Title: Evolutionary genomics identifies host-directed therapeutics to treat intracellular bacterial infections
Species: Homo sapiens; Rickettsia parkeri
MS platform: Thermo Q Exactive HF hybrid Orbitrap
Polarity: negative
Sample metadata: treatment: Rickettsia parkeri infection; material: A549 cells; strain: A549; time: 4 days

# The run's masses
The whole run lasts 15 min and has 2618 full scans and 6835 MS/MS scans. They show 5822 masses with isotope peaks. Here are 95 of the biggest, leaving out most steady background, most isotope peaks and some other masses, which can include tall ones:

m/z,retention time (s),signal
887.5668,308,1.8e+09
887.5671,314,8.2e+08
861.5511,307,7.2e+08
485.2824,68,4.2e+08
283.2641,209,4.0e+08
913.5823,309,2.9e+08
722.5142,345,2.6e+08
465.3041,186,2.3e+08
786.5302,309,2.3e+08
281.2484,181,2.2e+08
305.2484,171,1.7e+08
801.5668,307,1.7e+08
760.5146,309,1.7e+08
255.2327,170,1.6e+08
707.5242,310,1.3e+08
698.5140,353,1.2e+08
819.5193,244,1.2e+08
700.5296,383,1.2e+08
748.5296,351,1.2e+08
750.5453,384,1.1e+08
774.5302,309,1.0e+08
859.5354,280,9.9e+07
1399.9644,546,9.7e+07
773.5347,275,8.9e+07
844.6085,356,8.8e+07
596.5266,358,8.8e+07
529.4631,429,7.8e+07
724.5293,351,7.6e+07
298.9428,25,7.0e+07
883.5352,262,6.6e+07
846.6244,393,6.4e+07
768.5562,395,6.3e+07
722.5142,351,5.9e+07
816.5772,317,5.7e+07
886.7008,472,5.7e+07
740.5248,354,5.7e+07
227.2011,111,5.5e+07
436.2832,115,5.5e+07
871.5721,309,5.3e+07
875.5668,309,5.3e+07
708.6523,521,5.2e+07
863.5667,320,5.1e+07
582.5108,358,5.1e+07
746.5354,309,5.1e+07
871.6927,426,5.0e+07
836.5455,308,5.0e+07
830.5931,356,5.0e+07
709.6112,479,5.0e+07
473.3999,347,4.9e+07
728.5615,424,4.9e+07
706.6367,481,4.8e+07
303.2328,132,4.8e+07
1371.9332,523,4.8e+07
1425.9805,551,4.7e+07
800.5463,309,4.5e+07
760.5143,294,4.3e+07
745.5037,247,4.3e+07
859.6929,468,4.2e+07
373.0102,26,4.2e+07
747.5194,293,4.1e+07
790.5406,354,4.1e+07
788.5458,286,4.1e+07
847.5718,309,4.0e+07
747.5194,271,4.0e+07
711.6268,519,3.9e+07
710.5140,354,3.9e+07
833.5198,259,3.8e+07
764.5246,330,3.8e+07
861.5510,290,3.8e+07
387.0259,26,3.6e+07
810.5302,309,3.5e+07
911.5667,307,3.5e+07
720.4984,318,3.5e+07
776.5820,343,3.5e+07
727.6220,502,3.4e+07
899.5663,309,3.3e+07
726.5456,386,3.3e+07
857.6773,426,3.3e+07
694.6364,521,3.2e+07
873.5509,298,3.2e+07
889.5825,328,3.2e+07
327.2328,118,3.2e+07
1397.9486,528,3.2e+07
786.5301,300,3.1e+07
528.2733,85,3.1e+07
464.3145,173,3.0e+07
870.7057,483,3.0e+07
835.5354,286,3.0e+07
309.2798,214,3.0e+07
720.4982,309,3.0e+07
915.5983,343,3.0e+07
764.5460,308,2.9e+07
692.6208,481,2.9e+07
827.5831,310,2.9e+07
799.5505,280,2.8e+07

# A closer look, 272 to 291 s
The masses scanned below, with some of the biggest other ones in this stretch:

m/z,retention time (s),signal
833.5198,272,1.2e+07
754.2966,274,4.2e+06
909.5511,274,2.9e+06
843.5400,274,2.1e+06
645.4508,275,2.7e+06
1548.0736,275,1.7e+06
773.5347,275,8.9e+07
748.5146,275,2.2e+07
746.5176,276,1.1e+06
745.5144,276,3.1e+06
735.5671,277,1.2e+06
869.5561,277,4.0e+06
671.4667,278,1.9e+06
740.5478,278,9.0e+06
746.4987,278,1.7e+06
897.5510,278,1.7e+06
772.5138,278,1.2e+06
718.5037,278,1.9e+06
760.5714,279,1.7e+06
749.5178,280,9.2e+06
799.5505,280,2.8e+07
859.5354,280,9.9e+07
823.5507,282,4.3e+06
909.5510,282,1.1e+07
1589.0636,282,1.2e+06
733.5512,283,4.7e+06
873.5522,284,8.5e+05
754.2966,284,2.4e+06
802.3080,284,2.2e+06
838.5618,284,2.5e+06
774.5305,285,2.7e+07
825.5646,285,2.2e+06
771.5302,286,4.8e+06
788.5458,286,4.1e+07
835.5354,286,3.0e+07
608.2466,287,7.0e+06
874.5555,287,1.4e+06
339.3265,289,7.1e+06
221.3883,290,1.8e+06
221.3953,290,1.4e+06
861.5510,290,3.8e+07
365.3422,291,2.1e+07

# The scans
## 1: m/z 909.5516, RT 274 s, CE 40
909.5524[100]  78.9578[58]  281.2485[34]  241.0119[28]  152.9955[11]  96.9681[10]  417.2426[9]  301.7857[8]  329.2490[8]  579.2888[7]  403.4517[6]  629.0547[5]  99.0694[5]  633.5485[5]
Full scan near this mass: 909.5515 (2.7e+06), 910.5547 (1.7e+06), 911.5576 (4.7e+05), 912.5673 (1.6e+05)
phosphatidylinositol; PI 18:1_22:5; C49H83O13P; [M-H]-.
Peak formulas, by exact mass:
  909.5524 = C49H82O13P- precursor
  417.2426 = C28H33O3-
  329.2490 = C22H33O2-
  281.2485 = C18H33O2-
  241.0119 = C6H10O8P-
  152.9955 = C3H6O5P-

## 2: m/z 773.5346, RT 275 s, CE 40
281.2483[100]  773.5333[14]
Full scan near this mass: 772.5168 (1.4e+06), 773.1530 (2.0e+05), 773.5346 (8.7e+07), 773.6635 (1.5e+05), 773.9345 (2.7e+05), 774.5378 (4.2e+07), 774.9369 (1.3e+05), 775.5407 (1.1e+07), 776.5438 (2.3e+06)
Lipid: PG 18:1_18:1 (C42H79O10P, [M-H]-). Chain lengths come from the fragments; sn-positions and double-bond positions are open.
Peak formulas, by exact mass:
  773.5333 = C42H78O10P- precursor
  281.2483 = C18H33O2-

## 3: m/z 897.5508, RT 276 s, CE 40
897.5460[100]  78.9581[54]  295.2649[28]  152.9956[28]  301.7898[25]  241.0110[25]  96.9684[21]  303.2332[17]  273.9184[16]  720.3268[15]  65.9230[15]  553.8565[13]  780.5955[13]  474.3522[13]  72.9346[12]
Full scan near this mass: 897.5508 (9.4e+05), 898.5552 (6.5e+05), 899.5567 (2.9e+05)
[M-H]- of PI 19:1_20:4, C48H83O13P (rule-based lipid annotation). Chain lengths come from the fragments; sn-positions and double-bond positions are open.
Peak formulas, by exact mass:
  897.5460 = C48H82O13P- precursor
  303.2332 = C20H31O2-
  241.0110 = C6H10O8P-
  152.9956 = C3H6O5P-
  78.9581 = O3P-

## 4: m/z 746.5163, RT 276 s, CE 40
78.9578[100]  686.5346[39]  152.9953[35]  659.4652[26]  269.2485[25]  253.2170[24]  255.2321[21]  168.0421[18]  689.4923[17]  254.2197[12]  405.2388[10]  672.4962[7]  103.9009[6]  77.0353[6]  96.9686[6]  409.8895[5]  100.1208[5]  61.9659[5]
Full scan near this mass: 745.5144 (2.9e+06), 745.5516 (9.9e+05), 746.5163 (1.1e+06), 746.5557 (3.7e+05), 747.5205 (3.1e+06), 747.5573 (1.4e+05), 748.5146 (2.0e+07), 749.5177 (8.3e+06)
Best ion formula, uncertain: C39H74N2O9P-. The selected precursor is its M+1 isotope peak.

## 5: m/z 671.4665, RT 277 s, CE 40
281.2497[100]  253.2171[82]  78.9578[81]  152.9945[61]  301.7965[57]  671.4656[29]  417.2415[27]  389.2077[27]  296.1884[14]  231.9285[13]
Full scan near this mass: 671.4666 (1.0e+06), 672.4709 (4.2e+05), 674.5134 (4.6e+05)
Lipid: PA 16:1_18:1 (C37H69O8P, [M-H]-).
Peak formulas, by exact mass:
  671.4656 = C37H68O8P- precursor
  417.2415 = C21H38O6P-
  253.2171 = C16H29O2-

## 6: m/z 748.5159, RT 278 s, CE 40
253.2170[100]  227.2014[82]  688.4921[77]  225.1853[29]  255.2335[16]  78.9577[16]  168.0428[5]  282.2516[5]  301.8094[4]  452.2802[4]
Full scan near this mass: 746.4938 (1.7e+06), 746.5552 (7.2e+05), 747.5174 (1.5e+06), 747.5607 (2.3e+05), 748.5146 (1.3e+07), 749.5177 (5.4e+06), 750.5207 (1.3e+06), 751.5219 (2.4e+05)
Fragments are those of a phosphatidylcholine. Mass fits PC 14:0_16:1, C38H74NO8P, as [M+HCOO]-.
Peak formulas, by exact mass:
  688.4921 = C37H71NO8P- (C2H4O2 lost)
  255.2335 = C16H31O2-
  253.2170 = C16H29O2-
  227.2014 = C14H27O2-
  225.1853 = C14H25O2-
  168.0428 = C4H11NO4P-

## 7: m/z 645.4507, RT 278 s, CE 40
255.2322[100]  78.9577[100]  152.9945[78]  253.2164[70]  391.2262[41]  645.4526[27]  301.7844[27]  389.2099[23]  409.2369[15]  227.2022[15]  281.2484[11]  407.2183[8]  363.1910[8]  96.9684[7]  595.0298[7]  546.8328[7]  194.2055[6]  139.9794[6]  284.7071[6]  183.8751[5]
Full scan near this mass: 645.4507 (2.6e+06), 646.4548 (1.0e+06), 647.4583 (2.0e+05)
Level 3: PA 16:0_16:1 | C35H67O8P | [M-H]-. Double-bond positions are not determined.
Peak formulas, by exact mass:
  645.4526 = C35H66O8P- precursor
  389.2099 = C19H34O6P-
  281.2484 = C18H33O2-
  255.2322 = C16H31O2-
  253.2164 = C16H29O2-
  227.2022 = C14H27O2-

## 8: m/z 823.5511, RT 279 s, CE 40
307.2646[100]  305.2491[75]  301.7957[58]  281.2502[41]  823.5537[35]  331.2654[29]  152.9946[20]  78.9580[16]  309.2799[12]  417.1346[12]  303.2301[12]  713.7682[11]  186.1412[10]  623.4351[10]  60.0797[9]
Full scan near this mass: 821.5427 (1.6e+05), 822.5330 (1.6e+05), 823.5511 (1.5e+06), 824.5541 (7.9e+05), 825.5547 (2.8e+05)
The fragments point to phosphatidylglycerol (or its isomer BMP): PG 20:2_20:3, C46H81O10P, [M-H]-.
Peak formulas, by exact mass:
  823.5537 = C46H80O10P- precursor
  309.2799 = C20H37O2-
  307.2646 = C20H35O2-
  305.2491 = C20H33O2-
  78.9580 = O3P-

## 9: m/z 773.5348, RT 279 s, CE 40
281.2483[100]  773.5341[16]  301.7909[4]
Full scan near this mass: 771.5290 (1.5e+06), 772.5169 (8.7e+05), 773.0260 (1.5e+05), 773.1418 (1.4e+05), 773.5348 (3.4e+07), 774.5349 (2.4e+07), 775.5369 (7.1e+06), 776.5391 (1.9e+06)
Level 3: PG 18:1_18:1 | C42H79O10P | [M-H]-. Double-bond positions are not determined.
Peak formulas, by exact mass:
  773.5341 = C42H78O10P- precursor
  281.2483 = C18H33O2-

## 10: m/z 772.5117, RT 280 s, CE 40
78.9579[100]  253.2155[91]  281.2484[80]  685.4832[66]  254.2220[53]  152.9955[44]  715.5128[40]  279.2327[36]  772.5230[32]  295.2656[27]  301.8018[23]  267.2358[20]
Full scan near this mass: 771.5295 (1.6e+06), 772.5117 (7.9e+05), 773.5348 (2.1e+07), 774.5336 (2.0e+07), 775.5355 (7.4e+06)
phosphatidylserine; PS 16:1_19:1; C41H76NO10P; [M-H]-. Chain lengths come from the fragments; sn-positions and double-bond positions are open.
Peak formulas, by exact mass:
  715.5128 = C39H74NO8P-•
  281.2484 = C18H33O2-
  279.2327 = C18H31O2-
  152.9955 = C3H6O5P-

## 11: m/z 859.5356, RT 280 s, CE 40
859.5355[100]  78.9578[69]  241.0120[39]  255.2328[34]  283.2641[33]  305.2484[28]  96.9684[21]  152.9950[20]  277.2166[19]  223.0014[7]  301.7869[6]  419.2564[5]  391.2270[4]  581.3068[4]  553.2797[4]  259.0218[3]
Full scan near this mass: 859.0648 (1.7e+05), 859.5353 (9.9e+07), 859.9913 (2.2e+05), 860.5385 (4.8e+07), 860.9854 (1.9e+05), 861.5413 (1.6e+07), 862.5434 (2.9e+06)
phosphatidylinositol; PI 36:3; C45H81O13P; [M-H]-. Only the total of carbons and double bonds is known.
Peak formulas, by exact mass:
  859.5355 = C45H80O13P- precursor
  419.2564 = C21H40O6P-
  391.2270 = C26H31O3-
  305.2484 = C20H33O2-
  283.2641 = C18H35O2-
  277.2166 = C18H29O2-
  259.0218 = C6H12O9P-
  255.2328 = C16H31O2-
  241.0120 = C6H10O8P-
  223.0014 = C6H8O7P-
  152.9950 = C3H6O5P-

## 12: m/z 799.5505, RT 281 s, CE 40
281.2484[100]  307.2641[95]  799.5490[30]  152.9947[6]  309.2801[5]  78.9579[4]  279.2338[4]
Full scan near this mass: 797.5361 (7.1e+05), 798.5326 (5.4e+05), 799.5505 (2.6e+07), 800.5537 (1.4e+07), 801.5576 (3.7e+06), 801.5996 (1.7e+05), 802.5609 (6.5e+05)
Level 3: PG 18:1_20:2 | C44H81O10P | [M-H]-. Chain lengths come from the fragments; sn-positions and double-bond positions are open.
Peak formulas, by exact mass:
  799.5490 = C44H80O10P- precursor
  309.2801 = C20H37O2-
  307.2641 = C20H35O2-
  281.2484 = C18H33O2-
  152.9947 = C3H6O5P-

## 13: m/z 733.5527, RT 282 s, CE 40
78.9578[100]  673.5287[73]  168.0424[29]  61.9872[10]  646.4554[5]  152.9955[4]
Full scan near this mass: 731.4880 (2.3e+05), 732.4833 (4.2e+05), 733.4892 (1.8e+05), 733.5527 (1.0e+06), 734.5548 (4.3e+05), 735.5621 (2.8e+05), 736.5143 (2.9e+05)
Lipid: SM 33:1;O2 (C38H77N2O6P, [M+HCOO]-).
Peak formulas, by exact mass:
  673.5287 = C37H74N2O6P- (C2H4O2 lost)
  168.0424 = C4H11NO4P-
  152.9955 = C3H6O5P-

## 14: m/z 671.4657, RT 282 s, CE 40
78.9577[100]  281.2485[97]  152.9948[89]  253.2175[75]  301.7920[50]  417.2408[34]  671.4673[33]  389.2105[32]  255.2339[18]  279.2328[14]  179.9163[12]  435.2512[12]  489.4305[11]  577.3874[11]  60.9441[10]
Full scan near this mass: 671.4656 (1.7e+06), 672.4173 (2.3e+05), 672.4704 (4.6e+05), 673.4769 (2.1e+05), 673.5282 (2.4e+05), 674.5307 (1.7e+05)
The fragments point to phosphatidic acid: PA 16:1_18:1, C37H69O8P, [M-H]-. Double-bond positions are not determined.
Peak formulas, by exact mass:
  671.4673 = C37H68O8P- precursor
  577.3874 = C30H58O8P- (C7H10 lost)
  489.4305 = C32H57O3-
  435.2512 = C21H40O7P-
  417.2408 = C21H38O6P-
  389.2105 = C19H34O6P-
  281.2485 = C18H33O2-
  279.2328 = C18H31O2-
  253.2175 = C16H29O2-
  152.9948 = C3H6O5P-

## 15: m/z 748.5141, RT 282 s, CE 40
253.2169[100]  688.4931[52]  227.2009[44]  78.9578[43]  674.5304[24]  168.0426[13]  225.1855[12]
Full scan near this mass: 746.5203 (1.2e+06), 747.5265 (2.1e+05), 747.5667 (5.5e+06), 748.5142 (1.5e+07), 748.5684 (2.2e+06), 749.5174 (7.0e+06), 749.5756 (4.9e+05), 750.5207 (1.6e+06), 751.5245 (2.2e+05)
Fragments are those of a phosphatidylcholine. Mass fits PC 14:0_16:1, C38H74NO8P, as [M+HCOO]-.
Peak formulas, by exact mass:
  688.4931 = C37H71NO8P- (C2H4O2 lost)
  253.2169 = C16H29O2-
  227.2009 = C14H27O2-
  225.1855 = C14H25O2-
  168.0426 = C4H11NO4P-

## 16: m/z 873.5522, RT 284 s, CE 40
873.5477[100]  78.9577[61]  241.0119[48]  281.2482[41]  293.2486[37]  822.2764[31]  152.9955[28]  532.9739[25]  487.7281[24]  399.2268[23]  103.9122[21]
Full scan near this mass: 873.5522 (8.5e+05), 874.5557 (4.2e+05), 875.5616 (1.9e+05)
Level 3: PI 18:1_19:2 | C46H83O13P | [M-H]-. Double-bond positions are not determined.
Peak formulas, by exact mass:
  873.5477 = C46H82O13P- precursor
  293.2486 = C19H33O2-
  281.2482 = C18H33O2-
  241.0119 = C6H10O8P-
  152.9955 = C3H6O5P-

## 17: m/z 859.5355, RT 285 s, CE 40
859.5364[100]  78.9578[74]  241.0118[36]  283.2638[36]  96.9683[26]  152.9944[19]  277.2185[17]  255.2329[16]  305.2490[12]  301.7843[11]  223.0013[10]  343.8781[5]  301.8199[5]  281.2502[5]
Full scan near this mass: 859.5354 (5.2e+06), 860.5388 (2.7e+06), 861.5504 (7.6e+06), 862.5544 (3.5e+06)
Level 3: PI 36:3 | C45H81O13P | [M-H]-.
Peak formulas, by exact mass:
  859.5364 = C45H80O13P- precursor
  305.2490 = C20H33O2-
  283.2638 = C18H35O2-
  255.2329 = C16H31O2-
  241.0118 = C6H10O8P-
  223.0013 = C6H8O7P-

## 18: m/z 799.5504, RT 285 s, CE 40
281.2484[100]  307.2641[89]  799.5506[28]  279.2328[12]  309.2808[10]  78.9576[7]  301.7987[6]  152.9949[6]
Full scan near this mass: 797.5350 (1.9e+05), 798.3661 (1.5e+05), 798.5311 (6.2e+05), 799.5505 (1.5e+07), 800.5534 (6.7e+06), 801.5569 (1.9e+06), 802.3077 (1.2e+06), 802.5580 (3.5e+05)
Level 3: PG 18:1_20:2 | C44H81O10P | [M-H]-.
Peak formulas, by exact mass:
  799.5506 = C44H80O10P- precursor
  307.2641 = C20H35O2-
  281.2484 = C18H33O2-
  279.2328 = C18H31O2-
  152.9949 = C3H6O5P-

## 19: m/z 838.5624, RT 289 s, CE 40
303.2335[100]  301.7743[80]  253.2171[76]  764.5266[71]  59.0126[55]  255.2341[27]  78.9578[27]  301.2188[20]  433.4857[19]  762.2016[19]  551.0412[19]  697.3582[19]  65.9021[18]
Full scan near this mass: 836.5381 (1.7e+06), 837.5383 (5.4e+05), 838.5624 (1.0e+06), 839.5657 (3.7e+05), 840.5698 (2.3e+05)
The fragments point to phosphatidylcholine: PC 16:1_20:4, C44H78NO8P, [M+CH3COO]-.
Peak formulas, by exact mass:
  303.2335 = C20H31O2-
  253.2171 = C16H29O2-

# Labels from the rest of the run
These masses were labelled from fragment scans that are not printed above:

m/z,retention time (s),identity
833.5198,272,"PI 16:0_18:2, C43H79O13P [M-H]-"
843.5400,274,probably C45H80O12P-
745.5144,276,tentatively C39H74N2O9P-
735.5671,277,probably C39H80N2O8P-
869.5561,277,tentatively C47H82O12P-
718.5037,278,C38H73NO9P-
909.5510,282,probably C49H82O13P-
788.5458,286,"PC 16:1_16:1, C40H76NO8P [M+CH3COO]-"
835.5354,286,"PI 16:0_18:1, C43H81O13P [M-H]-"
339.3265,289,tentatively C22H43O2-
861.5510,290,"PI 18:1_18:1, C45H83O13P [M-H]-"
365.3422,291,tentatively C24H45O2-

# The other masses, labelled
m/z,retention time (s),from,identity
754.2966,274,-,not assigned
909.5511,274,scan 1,"PI 18:1_22:5, C49H83O13P [M-H]-"
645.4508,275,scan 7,"PA 16:0_16:1, C35H67O8P [M-H]-"
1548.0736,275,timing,probably [2M-H]- of the molecule that gives 773.5347 (PG 18:1_18:1 or its isomer BMP)
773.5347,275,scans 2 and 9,"PG 18:1_18:1 or its isomer BMP, C42H79O10P [M-H]-"
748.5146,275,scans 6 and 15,"PC 14:0_16:1, C38H74NO8P [M+HCOO]-"
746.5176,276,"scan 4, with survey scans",probably an isotope peak of 745.5144
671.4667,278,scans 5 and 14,"PA 16:1_18:1, C37H69O8P [M-H]-"
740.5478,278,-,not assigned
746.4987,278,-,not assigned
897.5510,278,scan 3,"PI 19:1_20:4, C48H83O13P [M-H]-"
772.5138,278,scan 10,"PS 16:1_19:1, C41H76NO10P [M-H]-"
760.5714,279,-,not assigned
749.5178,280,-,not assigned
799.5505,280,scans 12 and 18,"PG 18:1_20:2 or its isomer BMP, C44H81O10P [M-H]-"
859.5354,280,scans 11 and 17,"PI 36:3, C45H81O13P [M-H]-"
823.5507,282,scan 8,"PG 20:2_20:3 or its isomer BMP, C46H81O10P [M-H]-"
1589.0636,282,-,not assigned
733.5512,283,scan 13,"SM 33:1;O2, C38H77N2O6P [M+HCOO]-"
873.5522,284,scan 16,"PI 18:1_19:2, C46H83O13P [M-H]-"
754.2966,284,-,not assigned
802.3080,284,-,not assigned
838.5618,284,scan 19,"PC 16:1_20:4, C44H78NO8P [M+CH3COO]-"
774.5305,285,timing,probably [M+HCOO]- of the molecule that gives 788.5458 (PC 16:1_16:1)
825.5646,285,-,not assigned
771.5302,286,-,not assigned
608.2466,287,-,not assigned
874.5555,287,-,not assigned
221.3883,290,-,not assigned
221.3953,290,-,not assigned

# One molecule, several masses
- At 275 s, 2 masses probably come from one molecule, PG 18:1_18:1 or its isomer BMP (C42H79O10P): 773.5347 [M-H]- and 1548.0736 [2M-H]-.
- At 286 s, 2 masses probably come from one molecule, PC 16:1_16:1 (C40H76NO8P): 788.5458 [M+CH3COO]- and 774.5305 [M+HCOO]-.